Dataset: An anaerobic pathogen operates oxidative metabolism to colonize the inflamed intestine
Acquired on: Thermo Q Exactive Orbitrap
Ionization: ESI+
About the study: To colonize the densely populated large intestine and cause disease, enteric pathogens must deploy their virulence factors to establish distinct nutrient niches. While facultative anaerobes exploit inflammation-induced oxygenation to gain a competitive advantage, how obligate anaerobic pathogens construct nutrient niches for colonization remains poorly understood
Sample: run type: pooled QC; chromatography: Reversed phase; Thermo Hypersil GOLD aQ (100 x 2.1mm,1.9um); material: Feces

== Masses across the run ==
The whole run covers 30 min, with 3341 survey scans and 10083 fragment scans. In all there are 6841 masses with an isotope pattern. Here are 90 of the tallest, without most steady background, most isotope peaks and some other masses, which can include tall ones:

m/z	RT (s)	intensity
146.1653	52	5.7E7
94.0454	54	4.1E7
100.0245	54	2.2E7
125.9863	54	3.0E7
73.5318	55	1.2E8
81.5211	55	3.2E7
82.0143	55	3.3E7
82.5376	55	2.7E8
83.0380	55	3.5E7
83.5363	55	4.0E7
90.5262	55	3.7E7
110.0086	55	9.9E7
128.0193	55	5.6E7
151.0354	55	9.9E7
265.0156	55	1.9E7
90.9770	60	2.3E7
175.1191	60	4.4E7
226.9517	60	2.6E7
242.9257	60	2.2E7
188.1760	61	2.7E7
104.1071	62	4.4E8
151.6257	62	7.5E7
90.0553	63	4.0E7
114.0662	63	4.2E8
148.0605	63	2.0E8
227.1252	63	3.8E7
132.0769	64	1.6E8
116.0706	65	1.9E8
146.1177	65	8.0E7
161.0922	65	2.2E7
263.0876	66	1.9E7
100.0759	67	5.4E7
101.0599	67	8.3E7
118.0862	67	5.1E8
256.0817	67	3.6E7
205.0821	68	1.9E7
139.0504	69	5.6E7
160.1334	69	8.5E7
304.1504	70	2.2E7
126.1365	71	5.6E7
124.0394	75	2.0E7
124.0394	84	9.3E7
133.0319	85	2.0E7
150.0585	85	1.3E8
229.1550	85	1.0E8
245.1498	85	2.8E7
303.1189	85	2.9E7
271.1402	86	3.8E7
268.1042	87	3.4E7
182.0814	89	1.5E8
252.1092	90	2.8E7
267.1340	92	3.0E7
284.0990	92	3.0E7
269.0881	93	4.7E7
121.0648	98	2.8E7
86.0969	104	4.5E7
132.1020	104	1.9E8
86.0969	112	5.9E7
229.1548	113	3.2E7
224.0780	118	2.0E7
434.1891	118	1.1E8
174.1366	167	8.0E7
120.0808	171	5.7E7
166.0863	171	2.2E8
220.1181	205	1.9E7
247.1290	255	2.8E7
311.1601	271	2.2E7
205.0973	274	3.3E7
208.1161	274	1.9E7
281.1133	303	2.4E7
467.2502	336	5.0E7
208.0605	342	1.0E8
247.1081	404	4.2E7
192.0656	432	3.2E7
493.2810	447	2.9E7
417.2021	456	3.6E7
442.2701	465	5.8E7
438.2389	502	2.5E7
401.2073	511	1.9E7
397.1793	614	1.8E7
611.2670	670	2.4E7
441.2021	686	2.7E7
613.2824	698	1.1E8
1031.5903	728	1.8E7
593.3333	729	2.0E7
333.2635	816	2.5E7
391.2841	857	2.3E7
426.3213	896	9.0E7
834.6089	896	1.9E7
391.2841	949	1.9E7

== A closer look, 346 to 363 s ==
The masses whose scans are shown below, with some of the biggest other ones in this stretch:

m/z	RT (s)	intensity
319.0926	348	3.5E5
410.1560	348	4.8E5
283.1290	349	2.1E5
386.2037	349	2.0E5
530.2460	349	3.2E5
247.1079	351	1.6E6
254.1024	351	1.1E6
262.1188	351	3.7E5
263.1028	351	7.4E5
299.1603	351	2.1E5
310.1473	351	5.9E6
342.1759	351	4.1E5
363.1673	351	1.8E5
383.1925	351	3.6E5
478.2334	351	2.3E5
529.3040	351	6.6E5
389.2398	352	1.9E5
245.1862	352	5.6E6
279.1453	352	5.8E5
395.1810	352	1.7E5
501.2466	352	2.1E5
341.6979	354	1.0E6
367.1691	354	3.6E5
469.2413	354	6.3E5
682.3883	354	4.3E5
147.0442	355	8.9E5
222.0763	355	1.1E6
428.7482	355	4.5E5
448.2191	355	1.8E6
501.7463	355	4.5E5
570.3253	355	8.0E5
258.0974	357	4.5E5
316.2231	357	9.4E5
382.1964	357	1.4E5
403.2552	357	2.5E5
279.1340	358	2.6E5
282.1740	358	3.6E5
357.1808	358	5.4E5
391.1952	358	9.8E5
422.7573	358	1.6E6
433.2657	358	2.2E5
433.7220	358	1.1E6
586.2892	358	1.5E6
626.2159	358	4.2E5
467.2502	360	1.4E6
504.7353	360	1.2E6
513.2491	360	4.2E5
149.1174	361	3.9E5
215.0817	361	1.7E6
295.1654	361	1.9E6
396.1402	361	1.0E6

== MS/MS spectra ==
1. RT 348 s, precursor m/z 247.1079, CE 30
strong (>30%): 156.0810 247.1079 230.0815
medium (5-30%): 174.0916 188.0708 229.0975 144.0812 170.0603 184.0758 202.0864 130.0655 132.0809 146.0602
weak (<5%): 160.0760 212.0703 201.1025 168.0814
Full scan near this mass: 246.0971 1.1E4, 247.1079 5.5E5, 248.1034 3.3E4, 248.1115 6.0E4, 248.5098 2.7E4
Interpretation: Likely formula C13H14N2O3 ([M+H]+, ion C13H15N2O3+).
Candidates for C13H14N2O3 [M+H]+, with the chance of each: 43% O=C(O)C1Cc2c([nH]c3ccccc23)C(CO)N1; 4% 2-amino-5-(1H-indol-3-yl)-4-oxopentanoic acid, NC(CC(=O)Cc1c[nH]c2ccccc12)C(=O)O; 53% something else
Peak formulas, by exact mass: m/z 247.1079 C13H15N2O3+ precursor; m/z 230.0815 C13H12NO3+ (NH3 lost); m/z 229.0975 C13H13N2O2+ (H2O lost); m/z 212.0703 C13H10NO2+ (H2O + NH3 lost); m/z 202.0864 C12H12NO2+ (CH3NO lost); m/z 188.0708 C11H10NO2+ (C2H5NO lost); m/z 184.0758 C12H10NO+ (CH5NO2 lost); m/z 174.0916 C11H12NO+ (C2H3NO2 lost); m/z 170.0603 C11H8NO+ (C2H7NO2 lost); m/z 160.0760 C10H10NO+ (C3H5NO2 lost); m/z 156.0810 C11H10N+ (C2H5NO3 lost); m/z 146.0602 C9H8NO+; m/z 144.0812 C10H10N+; m/z 132.0809 C9H10N+; m/z 130.0655 C9H8N+

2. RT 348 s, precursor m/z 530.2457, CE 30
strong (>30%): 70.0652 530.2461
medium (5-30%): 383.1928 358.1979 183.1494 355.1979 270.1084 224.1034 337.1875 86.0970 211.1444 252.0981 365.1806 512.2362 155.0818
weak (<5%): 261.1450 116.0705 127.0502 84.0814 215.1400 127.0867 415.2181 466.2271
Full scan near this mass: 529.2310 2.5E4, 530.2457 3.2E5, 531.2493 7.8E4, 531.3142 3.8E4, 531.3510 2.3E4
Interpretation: Likely formula C22H35N5O10 ([M+H]+, ion C22H36N5O10+). Class: Polypeptides.
Peak formulas, by exact mass: m/z 530.2461 C22H36N5O10+ precursor; m/z 512.2362 C22H34N5O9+ (H2O lost); m/z 365.1806 C16H29O9+; m/z 358.1979 C16H28N3O6+; m/z 355.1979 C16H27N4O5+; m/z 337.1875 C16H25N4O4+; m/z 270.1084 C11H16N3O5+; m/z 261.1450 C11H21N2O5+; m/z 252.0981 C11H14N3O4+; m/z 224.1034 C10H14N3O3+; m/z 211.1444 C11H19N2O2+; m/z 183.1494 C10H19N2O+; m/z 155.0818 C7H11N2O2+; m/z 127.0502 C5H7N2O2+; m/z 116.0705 C5H10NO2+; m/z 86.0970 C5H12N+; m/z 84.0814 C5H10N+; m/z 70.0652 C4H8N+

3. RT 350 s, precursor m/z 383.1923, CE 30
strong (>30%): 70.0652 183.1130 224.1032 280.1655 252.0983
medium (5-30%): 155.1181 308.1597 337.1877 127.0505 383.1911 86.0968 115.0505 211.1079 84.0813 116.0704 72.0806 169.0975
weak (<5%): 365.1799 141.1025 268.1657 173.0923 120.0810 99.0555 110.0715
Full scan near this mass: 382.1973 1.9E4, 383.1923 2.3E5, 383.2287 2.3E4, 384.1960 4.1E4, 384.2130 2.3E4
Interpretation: Elutes with scan 2, whose fragments include this mass, so it may be a piece broken off in the ion source. Going by this scan only: Ion formula C17H27N4O6+; adduct and structure open. Another ion of the same compound would help confirm this.
Peak formulas, by exact mass: m/z 383.1911 C17H27N4O6+ precursor; m/z 337.1877 C16H25N4O4+ (CH2O2 lost); m/z 280.1655 C14H22N3O3+; m/z 252.0983 C11H14N3O4+; m/z 224.1032 C10H14N3O3+; m/z 211.1079 C10H15N2O3+; m/z 183.1130 C9H15N2O2+; m/z 169.0975 C8H13N2O2+; m/z 155.1181 C8H15N2O+; m/z 141.1025 C7H13N2O+; m/z 127.0505 C5H7N2O2+; m/z 116.0704 C5H10NO2+; m/z 115.0505 C4H7N2O2+; m/z 86.0968 C5H12N+; m/z 84.0813 C5H10N+; m/z 72.0806 C4H10N+; m/z 70.0652 C4H8N+

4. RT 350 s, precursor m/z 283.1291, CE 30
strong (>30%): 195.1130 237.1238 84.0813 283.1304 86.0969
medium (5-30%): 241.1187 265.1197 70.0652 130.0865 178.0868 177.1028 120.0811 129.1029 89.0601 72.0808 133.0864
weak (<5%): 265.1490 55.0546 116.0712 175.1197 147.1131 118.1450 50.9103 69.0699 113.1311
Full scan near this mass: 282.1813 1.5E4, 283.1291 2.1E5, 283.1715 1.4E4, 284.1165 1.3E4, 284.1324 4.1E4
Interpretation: Likely formula C13H18N2O5 ([M+H]+, ion C13H19N2O5+). Class: Carboxylic acids and derivatives.
Peak formulas, by exact mass: m/z 283.1304 C13H19N2O5+ precursor; m/z 241.1187 C11H17N2O4+ (C2H2O lost); m/z 237.1238 C12H17N2O3+ (CH2O2 lost); m/z 195.1130 C10H15N2O2+ (C3H4O3 lost); m/z 178.0868 C10H12NO2+; m/z 177.1028 C10H13N2O+; m/z 133.0864 C6H13O3+; m/z 130.0865 C6H12NO2+; m/z 129.1029 C6H13N2O+; m/z 120.0811 C8H10N+; m/z 89.0601 C4H9O2+; m/z 86.0969 C5H12N+; m/z 84.0813 C5H10N+; m/z 72.0808 C4H10N+; m/z 70.0652 C4H8N+

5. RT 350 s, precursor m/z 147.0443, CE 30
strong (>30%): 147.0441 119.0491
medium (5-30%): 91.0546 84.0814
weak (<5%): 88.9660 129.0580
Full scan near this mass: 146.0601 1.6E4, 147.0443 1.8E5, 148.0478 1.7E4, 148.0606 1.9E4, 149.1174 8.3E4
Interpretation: Ion formula C9H7O2+; adduct and structure open.
Peak formulas, by exact mass: m/z 147.0441 C9H7O2+ precursor; m/z 119.0491 C8H7O+ (CO lost); m/z 91.0546 C7H7+ (C2O2 lost)

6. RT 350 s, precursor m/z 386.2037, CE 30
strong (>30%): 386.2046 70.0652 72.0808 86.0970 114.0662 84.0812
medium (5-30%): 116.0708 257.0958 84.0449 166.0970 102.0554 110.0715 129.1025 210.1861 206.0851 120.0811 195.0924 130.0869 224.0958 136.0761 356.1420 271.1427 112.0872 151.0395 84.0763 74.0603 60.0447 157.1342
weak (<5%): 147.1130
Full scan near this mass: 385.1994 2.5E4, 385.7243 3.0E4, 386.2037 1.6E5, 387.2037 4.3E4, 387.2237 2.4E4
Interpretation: Tentative composition C16H28N5O6+. The call may need more than this one scan.
Candidates for C16H27N5O6 [M+H]+, with the chance of each: 11% CC(N)C(=O)NC(C)C(=O)NCC(=O)N1CCCC1C(=O)NC(C)C(=O)O (in silico); 89% something else
Peak formulas, by exact mass: m/z 386.2046 C16H28N5O6+ precursor; m/z 210.1861 C13H24NO+; m/z 195.0924 C13H11N2+; m/z 166.0970 C8H12N3O+; m/z 157.1342 C8H17N2O+; m/z 151.0395 C8H7O3+; m/z 147.1130 C6H15N2O2+; m/z 136.0761 C8H10NO+; m/z 130.0869 C6H12NO2+; m/z 129.1025 C6H13N2O+; m/z 120.0811 C8H10N+; m/z 116.0708 C5H10NO2+; m/z 114.0662 C4H8N3O+; m/z 112.0872 C5H10N3+; m/z 110.0715 C5H8N3+; m/z 102.0554 C4H8NO2+; m/z 86.0970 C5H12N+; m/z 84.0812 C5H10N+; m/z 84.0449 C4H6NO+; m/z 74.0603 C3H8NO+; m/z 72.0808 C4H10N+; m/z 70.0652 C4H8N+; m/z 60.0447 C2H6NO+

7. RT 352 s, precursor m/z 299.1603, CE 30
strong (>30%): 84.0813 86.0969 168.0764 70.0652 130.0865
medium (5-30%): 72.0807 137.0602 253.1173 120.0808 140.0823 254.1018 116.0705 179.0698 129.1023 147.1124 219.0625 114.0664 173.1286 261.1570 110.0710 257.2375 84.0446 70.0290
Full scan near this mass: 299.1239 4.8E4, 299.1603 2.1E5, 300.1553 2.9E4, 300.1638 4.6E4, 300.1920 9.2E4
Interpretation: Losses from the precursor: C2H7N to 254.1018. Fragments with one fitting formula: 173.1286 C8H17N2O2+, 140.0823 C6H10N3O+, 137.0602 C8H9O2+, 130.0865 C6H12NO2+, 129.1023 C6H13N2O+, 120.0808 C8H10N+, 116.0705 C5H10NO2+, 114.0664 C4H8N3O+, 110.0710 C5H8N3+, 86.0969 C5H12N+, 84.0813 C5H10N+, 84.0446 C4H6NO+, 72.0807 C4H10N+, 70.0652 C4H8N+, 70.0290 C3H4NO+. Often a marker: 120.0808 (phenylalanine immonium), 86.0969 (leucine or isoleucine immonium), 84.0813 (lysine or pipecolate immonium); isomers are possible.

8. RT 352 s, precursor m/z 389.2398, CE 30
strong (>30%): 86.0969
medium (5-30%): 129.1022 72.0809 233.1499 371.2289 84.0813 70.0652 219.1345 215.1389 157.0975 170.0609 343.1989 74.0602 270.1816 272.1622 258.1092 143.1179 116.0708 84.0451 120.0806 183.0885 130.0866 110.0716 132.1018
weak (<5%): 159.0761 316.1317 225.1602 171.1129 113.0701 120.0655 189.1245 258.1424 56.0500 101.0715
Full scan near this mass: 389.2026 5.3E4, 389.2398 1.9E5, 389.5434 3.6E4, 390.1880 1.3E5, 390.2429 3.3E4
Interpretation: Likely formula C17H32N4O6 ([M+H]+, ion C17H33N4O6+). Class: Polypeptides.
Peak formulas, by exact mass: m/z 371.2289 C17H31N4O5+ (H2O lost); m/z 343.1989 C15H27N4O5+ (C2H6O lost); m/z 270.1816 C13H24N3O3+; m/z 258.1092 C10H16N3O5+; m/z 233.1499 C10H21N2O4+; m/z 225.1602 C12H21N2O2+; m/z 219.1345 C9H19N2O4+; m/z 215.1389 C10H19N2O3+; m/z 183.0885 C7H11N4O2+; m/z 170.0609 C11H8NO+; m/z 159.0761 C6H11N2O3+; m/z 157.0975 C7H13N2O2+; m/z 143.1179 C7H15N2O+; m/z 132.1018 C6H14NO2+; m/z 130.0866 C6H12NO2+; m/z 129.1022 C6H13N2O+; m/z 120.0806 C8H10N+; m/z 116.0708 C5H10NO2+; m/z 110.0716 C5H8N3+; m/z 86.0969 C5H12N+; m/z 84.0813 C5H10N+; m/z 84.0451 C4H6NO+; m/z 74.0602 C3H8NO+; m/z 72.0809 C4H10N+; m/z 70.0652 C4H8N+

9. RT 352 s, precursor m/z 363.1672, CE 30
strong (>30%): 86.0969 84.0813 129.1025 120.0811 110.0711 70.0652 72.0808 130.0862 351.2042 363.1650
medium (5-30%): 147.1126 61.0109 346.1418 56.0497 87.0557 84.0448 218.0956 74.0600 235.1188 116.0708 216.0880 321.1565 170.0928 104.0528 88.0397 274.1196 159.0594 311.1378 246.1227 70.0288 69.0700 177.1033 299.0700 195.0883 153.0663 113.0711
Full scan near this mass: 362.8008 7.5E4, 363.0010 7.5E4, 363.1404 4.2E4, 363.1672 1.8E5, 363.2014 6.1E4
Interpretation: Fragments with one fitting formula: 170.0928 C7H12N3O2+, 153.0663 C7H9N2O2+, 147.1126 C6H15N2O2+, 130.0862 C6H12NO2+, 129.1025 C6H13N2O+, 120.0811 C8H10N+, 116.0708 C5H10NO2+, 113.0711 C5H9N2O+, 110.0711 C5H8N3+, 88.0397 C3H6NO2+, 87.0557 C3H7N2O+, 86.0969 C5H12N+, 84.0813 C5H10N+, 84.0448 C4H6NO+, 74.0600 C3H8NO+, 72.0808 C4H10N+, 70.0652 C4H8N+, 70.0288 C3H4NO+, 69.0700 C5H9+, 56.0497 C3H6N+. Often a marker: 120.0811 (phenylalanine immonium), 110.0711 (histidine immonium), 86.0969 (leucine or isoleucine immonium); isomers are possible. Tentative formulas, best first: C17H23N4O5+, score 0.31. The spectrum may be mixed.

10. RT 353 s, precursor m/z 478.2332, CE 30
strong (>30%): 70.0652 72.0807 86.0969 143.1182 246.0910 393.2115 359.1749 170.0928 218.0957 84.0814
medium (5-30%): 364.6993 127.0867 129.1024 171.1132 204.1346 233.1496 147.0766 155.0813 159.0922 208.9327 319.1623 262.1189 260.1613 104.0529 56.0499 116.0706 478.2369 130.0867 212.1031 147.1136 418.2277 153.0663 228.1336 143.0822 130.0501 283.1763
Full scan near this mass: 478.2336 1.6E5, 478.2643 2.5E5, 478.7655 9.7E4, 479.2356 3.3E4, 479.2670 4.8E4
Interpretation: Likely formula C19H35N5O7S ([M+H]+, ion C19H36N5O7S+). This scan alone may not settle the call. The spectrum may be mixed.
Peak formulas, by exact mass: m/z 478.2369 C19H36N5O7S+ precursor; m/z 359.1749 C15H27N4O4S+; m/z 319.1623 C12H23N4O6+; m/z 262.1189 C13H16N3O3+; m/z 260.1613 C11H22N3O4+; m/z 233.1496 C10H21N2O4+; m/z 228.1336 C10H18N3O3+; m/z 212.1031 C9H14N3O3+; m/z 204.1346 C8H18N3O3+; m/z 171.1132 C8H15N2O2+; m/z 170.0928 C7H12N3O2+; m/z 159.0922 C10H11N2+; m/z 155.0813 C7H11N2O2+; m/z 153.0663 C7H9N2O2+; m/z 147.1136 C6H15N2O2+; m/z 147.0766 C5H11N2O3+; m/z 143.1182 C7H15N2O+; m/z 143.0822 C6H11N2O2+; m/z 130.0867 C6H12NO2+; m/z 130.0501 C5H8NO3+; m/z 129.1024 C6H13N2O+; m/z 127.0867 C6H11N2O+; m/z 116.0706 C5H10NO2+; m/z 104.0529 C4H10NS+; m/z 86.0969 C5H12N+; m/z 84.0814 C5H10N+; m/z 72.0807 C4H10N+; m/z 70.0652 C4H8N+; m/z 56.0499 C3H6N+

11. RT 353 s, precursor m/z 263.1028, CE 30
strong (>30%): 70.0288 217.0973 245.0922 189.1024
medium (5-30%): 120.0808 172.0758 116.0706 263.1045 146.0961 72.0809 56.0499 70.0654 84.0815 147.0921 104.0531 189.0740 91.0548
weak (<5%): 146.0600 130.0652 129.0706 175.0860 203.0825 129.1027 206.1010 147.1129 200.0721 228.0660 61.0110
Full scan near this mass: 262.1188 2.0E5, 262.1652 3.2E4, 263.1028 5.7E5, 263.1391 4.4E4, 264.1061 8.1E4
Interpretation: Likely formula C13H14N2O4 ([M+H]+, ion C13H15N2O4+). Class: Carboxylic acids and derivatives.
Candidates for C13H14N2O4 [M+H]+, with the chance of each: 24% O=C(O)CC1NC(=O)C(Cc2ccccc2)NC1=O; 4% 2-(3-amino-2,5-dioxopyrrolidin-1-yl)-3-phenylpropanoic acid, NC1CC(=O)N(C(Cc2ccccc2)C(=O)O)C1=O; 4% 6-amino-3-benzyl-1,4-oxazocane-2,5,8-trione, NC1CC(=O)OC(=O)C(Cc2ccccc2)NC1=O; 4% 5-benzyl-1-methyl-3,6-dioxopiperazine-2-carboxylic acid, CN1C(=O)C(Cc2ccccc2)NC(=O)C1C(=O)O; 64% something else
Peak formulas, by exact mass: m/z 263.1045 C13H15N2O4+ precursor; m/z 245.0922 C13H13N2O3+ (H2O lost); m/z 217.0973 C12H13N2O2+ (CH2O2 lost); m/z 203.0825 C11H11N2O2+ (C2H4O2 lost); m/z 189.1024 C11H13N2O+ (C2H2O3 lost); m/z 175.0860 C10H11N2O+ (C3H4O3 lost); m/z 172.0758 C11H10NO+ (C2H5NO3 lost); m/z 147.0921 C9H11N2+; m/z 146.0961 C10H12N+; m/z 146.0600 C9H8NO+; m/z 130.0652 C9H8N+; m/z 129.0706 C10H9+; m/z 120.0808 C8H10N+; m/z 116.0706 C5H10NO2+; m/z 91.0548 C7H7+; m/z 84.0815 C5H10N+; m/z 72.0809 C4H10N+; m/z 70.0654 C4H8N+; m/z 70.0288 C3H4NO+; m/z 56.0499 C3H6N+

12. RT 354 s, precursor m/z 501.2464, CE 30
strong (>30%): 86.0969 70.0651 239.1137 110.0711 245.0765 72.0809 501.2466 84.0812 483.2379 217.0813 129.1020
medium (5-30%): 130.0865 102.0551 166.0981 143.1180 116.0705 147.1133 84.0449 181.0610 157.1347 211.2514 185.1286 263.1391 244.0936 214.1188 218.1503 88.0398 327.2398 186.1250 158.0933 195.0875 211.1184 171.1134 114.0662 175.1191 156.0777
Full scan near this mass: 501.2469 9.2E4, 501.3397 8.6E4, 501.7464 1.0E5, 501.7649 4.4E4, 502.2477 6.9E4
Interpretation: Fragments with one fitting formula: 171.1134 C8H15N2O2+, 166.0981 C8H12N3O+, 147.1133 C6H15N2O2+, 143.1180 C7H15N2O+, 130.0865 C6H12NO2+, 129.1020 C6H13N2O+, 116.0705 C5H10NO2+, 114.0662 C4H8N3O+, 110.0711 C5H8N3+, 102.0551 C4H8NO2+, 88.0398 C3H6NO2+, 86.0969 C5H12N+, 84.0812 C5H10N+, 84.0449 C4H6NO+, 72.0809 C4H10N+, 70.0651 C4H8N+. Often a marker: 110.0711 (histidine immonium), 86.0969 (leucine or isoleucine immonium), 84.0812 (lysine or pipecolate immonium); isomers are possible. The spectrum may be mixed.

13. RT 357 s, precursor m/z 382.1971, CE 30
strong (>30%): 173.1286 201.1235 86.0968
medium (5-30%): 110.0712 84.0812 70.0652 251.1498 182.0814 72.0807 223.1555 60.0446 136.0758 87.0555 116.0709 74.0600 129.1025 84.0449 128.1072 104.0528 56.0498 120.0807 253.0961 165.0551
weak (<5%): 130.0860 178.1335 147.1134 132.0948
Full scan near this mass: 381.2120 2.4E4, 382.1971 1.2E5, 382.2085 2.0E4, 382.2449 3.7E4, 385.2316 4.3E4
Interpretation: Likely formula C18H27N3O6 ([M+H]+, ion C18H28N3O6+). Class: Polypeptides.
Peak formulas, by exact mass: m/z 251.1498 C11H23O6+; m/z 201.1235 C9H17N2O3+; m/z 182.0814 C9H12NO3+; m/z 178.1335 C10H16N3+; m/z 173.1286 C8H17N2O2+; m/z 165.0551 C9H9O3+; m/z 136.0758 C8H10NO+; m/z 130.0860 C6H12NO2+; m/z 129.1025 C6H13N2O+; m/z 128.1072 C7H14NO+; m/z 120.0807 C8H10N+; m/z 116.0709 C5H10NO2+; m/z 110.0712 C5H8N3+; m/z 87.0555 C3H7N2O+; m/z 86.0968 C5H12N+; m/z 84.0812 C5H10N+; m/z 84.0449 C4H6NO+; m/z 74.0600 C3H8NO+; m/z 72.0807 C4H10N+; m/z 70.0652 C4H8N+; m/z 60.0446 C2H6NO+; m/z 56.0498 C3H6N+

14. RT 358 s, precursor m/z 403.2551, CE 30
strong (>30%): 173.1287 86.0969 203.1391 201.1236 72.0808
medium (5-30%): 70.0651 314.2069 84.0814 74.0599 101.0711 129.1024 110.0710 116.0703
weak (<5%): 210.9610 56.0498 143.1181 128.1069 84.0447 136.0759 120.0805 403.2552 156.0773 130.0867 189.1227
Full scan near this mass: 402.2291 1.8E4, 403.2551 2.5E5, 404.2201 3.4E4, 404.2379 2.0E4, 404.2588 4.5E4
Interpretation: Likely formula C18H34N4O6 ([M+H]+, ion C18H35N4O6+).
Peak formulas, by exact mass: m/z 403.2552 C18H35N4O6+ precursor; m/z 314.2069 C15H28N3O4+ (C3H7NO2 lost); m/z 203.1391 C9H19N2O3+; m/z 201.1236 C9H17N2O3+; m/z 173.1287 C8H17N2O2+; m/z 143.1181 C7H15N2O+; m/z 136.0759 C8H10NO+; m/z 129.1024 C6H13N2O+; m/z 128.1069 C7H14NO+; m/z 116.0703 C5H10NO2+; m/z 110.0710 C5H8N3+; m/z 101.0711 C4H9N2O+; m/z 86.0969 C5H12N+; m/z 84.0814 C5H10N+; m/z 84.0447 C4H6NO+; m/z 74.0599 C3H8NO+; m/z 72.0808 C4H10N+; m/z 70.0651 C4H8N+; m/z 56.0498 C3H6N+

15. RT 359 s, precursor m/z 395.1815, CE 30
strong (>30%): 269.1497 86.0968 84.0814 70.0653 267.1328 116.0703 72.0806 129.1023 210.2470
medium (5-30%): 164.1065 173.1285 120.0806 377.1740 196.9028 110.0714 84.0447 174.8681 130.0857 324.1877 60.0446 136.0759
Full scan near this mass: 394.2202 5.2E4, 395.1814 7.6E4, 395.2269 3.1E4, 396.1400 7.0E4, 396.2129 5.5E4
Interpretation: Fragments with one fitting formula: 173.1285 C8H17N2O2+, 136.0759 C8H10NO+, 129.1023 C6H13N2O+, 120.0806 C8H10N+, 116.0703 C5H10NO2+, 110.0714 C5H8N3+, 86.0968 C5H12N+, 84.0447 C4H6NO+, 72.0806 C4H10N+, 70.0653 C4H8N+, 60.0446 C2H6NO+. Often a marker: 120.0806 (phenylalanine immonium), 110.0714 (histidine immonium), 86.0968 (leucine or isoleucine immonium); isomers are possible.

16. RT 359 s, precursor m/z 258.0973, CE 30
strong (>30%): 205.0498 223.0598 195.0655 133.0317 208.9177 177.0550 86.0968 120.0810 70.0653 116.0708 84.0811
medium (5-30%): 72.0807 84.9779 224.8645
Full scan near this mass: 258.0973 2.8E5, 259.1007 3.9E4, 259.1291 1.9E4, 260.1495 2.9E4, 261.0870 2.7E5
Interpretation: Tentative composition C11H16NO6+.
Peak formulas, by exact mass: m/z 223.0598 C11H11O5+ (H2O + NH3 lost); m/z 205.0498 C11H9O4+ (2 H2O + NH3 lost); m/z 195.0655 C10H11O4+ (CH5NO2 lost); m/z 177.0550 C10H9O3+

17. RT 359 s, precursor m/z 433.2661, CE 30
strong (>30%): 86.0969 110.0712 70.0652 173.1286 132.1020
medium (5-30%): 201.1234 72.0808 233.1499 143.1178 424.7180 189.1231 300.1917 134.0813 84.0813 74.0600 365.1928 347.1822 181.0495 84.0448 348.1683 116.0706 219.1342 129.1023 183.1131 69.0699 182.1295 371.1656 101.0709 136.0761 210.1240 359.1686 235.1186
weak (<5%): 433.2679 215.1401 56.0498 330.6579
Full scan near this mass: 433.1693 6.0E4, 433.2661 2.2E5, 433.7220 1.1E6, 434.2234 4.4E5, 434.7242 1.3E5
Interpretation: Tentative composition C19H37N4O7+. The spectrum may be mixed.
Peak formulas, by exact mass: m/z 433.2679 C19H37N4O7+ precursor; m/z 347.1822 C15H27N2O7+ (C4H10N2 lost); m/z 300.1917 C14H26N3O4+; m/z 233.1499 C10H21N2O4+; m/z 219.1342 C9H19N2O4+; m/z 215.1401 C10H19N2O3+; m/z 210.1240 C10H16N3O2+; m/z 201.1234 C9H17N2O3+; m/z 189.1231 C8H17N2O3+; m/z 183.1131 C9H15N2O2+; m/z 182.1295 C9H16N3O+; m/z 181.0495 C9H9O4+; m/z 173.1286 C8H17N2O2+; m/z 143.1178 C7H15N2O+; m/z 136.0761 C8H10NO+; m/z 134.0813 C5H12NO3+; m/z 132.1020 C6H14NO2+; m/z 129.1023 C6H13N2O+; m/z 116.0706 C5H10NO2+; m/z 110.0712 C5H8N3+; m/z 101.0709 C4H9N2O+; m/z 86.0969 C5H12N+; m/z 84.0813 C5H10N+; m/z 84.0448 C4H6NO+; m/z 74.0600 C3H8NO+; m/z 72.0808 C4H10N+; m/z 70.0652 C4H8N+; m/z 69.0699 C5H9+

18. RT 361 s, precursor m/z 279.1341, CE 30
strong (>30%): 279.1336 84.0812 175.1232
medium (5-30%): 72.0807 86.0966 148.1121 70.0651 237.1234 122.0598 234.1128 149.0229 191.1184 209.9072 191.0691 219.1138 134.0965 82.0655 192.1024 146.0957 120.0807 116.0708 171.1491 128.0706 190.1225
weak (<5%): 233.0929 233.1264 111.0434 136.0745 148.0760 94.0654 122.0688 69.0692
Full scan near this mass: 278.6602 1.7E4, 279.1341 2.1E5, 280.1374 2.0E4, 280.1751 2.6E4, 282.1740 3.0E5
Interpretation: Tentative composition C14H19N2O4+.
Peak formulas, by exact mass: m/z 279.1336 C14H19N2O4+ precursor; m/z 237.1234 C12H17N2O3+ (C2H2O lost); m/z 234.1128 C13H16NO3+ (CH3NO lost); m/z 233.0929 C12H13N2O3+ (C2H6O lost); m/z 219.1138 C12H15N2O2+ (C2H4O2 lost); m/z 192.1024 C11H14NO2+ (C3H5NO2 lost); m/z 191.1184 C11H15N2O+ (C3H4O3 lost); m/z 190.1225 C12H16NO+ (C2H3NO3 lost); m/z 175.1232 C11H15N2+; m/z 149.0229 C8H5O3+; m/z 148.1121 C10H14N+; m/z 148.0760 C9H10NO+; m/z 146.0957 C10H12N+; m/z 134.0965 C9H12N+; m/z 128.0706 C6H10NO2+; m/z 122.0598 C7H8NO+; m/z 120.0807 C8H10N+; m/z 116.0708 C5H10NO2+; m/z 111.0434 C6H7O2+; m/z 94.0654 C6H8N+; m/z 86.0966 C5H12N+; m/z 84.0812 C5H10N+; m/z 82.0655 C5H8N+; m/z 72.0807 C4H10N+; m/z 70.0651 C4H8N+; m/z 69.0692 C5H9+

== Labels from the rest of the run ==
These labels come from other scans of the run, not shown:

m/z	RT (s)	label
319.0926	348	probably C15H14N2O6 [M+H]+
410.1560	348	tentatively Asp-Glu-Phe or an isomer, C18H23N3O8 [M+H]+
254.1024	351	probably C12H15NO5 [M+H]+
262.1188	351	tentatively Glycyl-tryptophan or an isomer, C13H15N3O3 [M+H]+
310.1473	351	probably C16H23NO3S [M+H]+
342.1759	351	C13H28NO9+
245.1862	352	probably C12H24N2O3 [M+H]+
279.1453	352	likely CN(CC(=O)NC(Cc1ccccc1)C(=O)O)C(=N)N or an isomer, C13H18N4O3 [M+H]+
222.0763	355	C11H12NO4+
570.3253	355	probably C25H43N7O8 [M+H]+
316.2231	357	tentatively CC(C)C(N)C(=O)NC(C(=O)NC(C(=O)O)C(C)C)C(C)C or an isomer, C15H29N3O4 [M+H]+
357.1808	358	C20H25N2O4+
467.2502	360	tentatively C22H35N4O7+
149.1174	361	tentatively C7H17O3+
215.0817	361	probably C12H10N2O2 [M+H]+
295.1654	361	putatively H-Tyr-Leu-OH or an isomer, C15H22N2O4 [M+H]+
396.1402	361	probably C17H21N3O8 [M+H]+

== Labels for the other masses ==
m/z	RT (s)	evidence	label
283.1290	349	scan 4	probably C13H18N2O5 [M+H]+
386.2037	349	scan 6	tentatively C16H28N5O6+
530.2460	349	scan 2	probably C22H35N5O10 [M+H]+
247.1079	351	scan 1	probably C13H14N2O3 [M+H]+
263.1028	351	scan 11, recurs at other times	probably C13H14N2O4 [M+H]+ (perhaps background, or a peak's tail)
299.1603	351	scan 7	unknown
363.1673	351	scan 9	unknown
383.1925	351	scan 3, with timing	C17H27N4O6+, probably an in-source fragment of the molecule that gives 530.2460 (C22H35N5O10)
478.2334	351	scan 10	probably C19H35N5O7S [M+H]+ (the spectrum may be mixed)
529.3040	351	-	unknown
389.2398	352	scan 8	probably C17H32N4O6 [M+H]+
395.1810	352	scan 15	unknown
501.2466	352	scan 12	unknown
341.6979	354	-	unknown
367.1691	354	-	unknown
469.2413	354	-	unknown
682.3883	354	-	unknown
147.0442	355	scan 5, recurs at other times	C9H7O2+ (perhaps background, or a peak's tail)
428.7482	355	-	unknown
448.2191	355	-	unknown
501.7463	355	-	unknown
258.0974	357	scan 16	tentatively C11H16NO6+
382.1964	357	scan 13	probably C18H27N3O6 [M+H]+
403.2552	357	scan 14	probably C18H34N4O6 [M+H]+
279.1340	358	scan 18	tentatively C14H19N2O4+
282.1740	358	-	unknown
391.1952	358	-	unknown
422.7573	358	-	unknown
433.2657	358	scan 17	tentatively C19H37N4O7+ (the spectrum may be mixed)
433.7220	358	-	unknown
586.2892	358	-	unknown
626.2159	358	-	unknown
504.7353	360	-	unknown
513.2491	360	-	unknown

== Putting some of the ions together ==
- At 349 s, 2 masses probably come from one molecule, C22H35N5O10: 530.2460 [M+H]+ and 383.1925 fragment.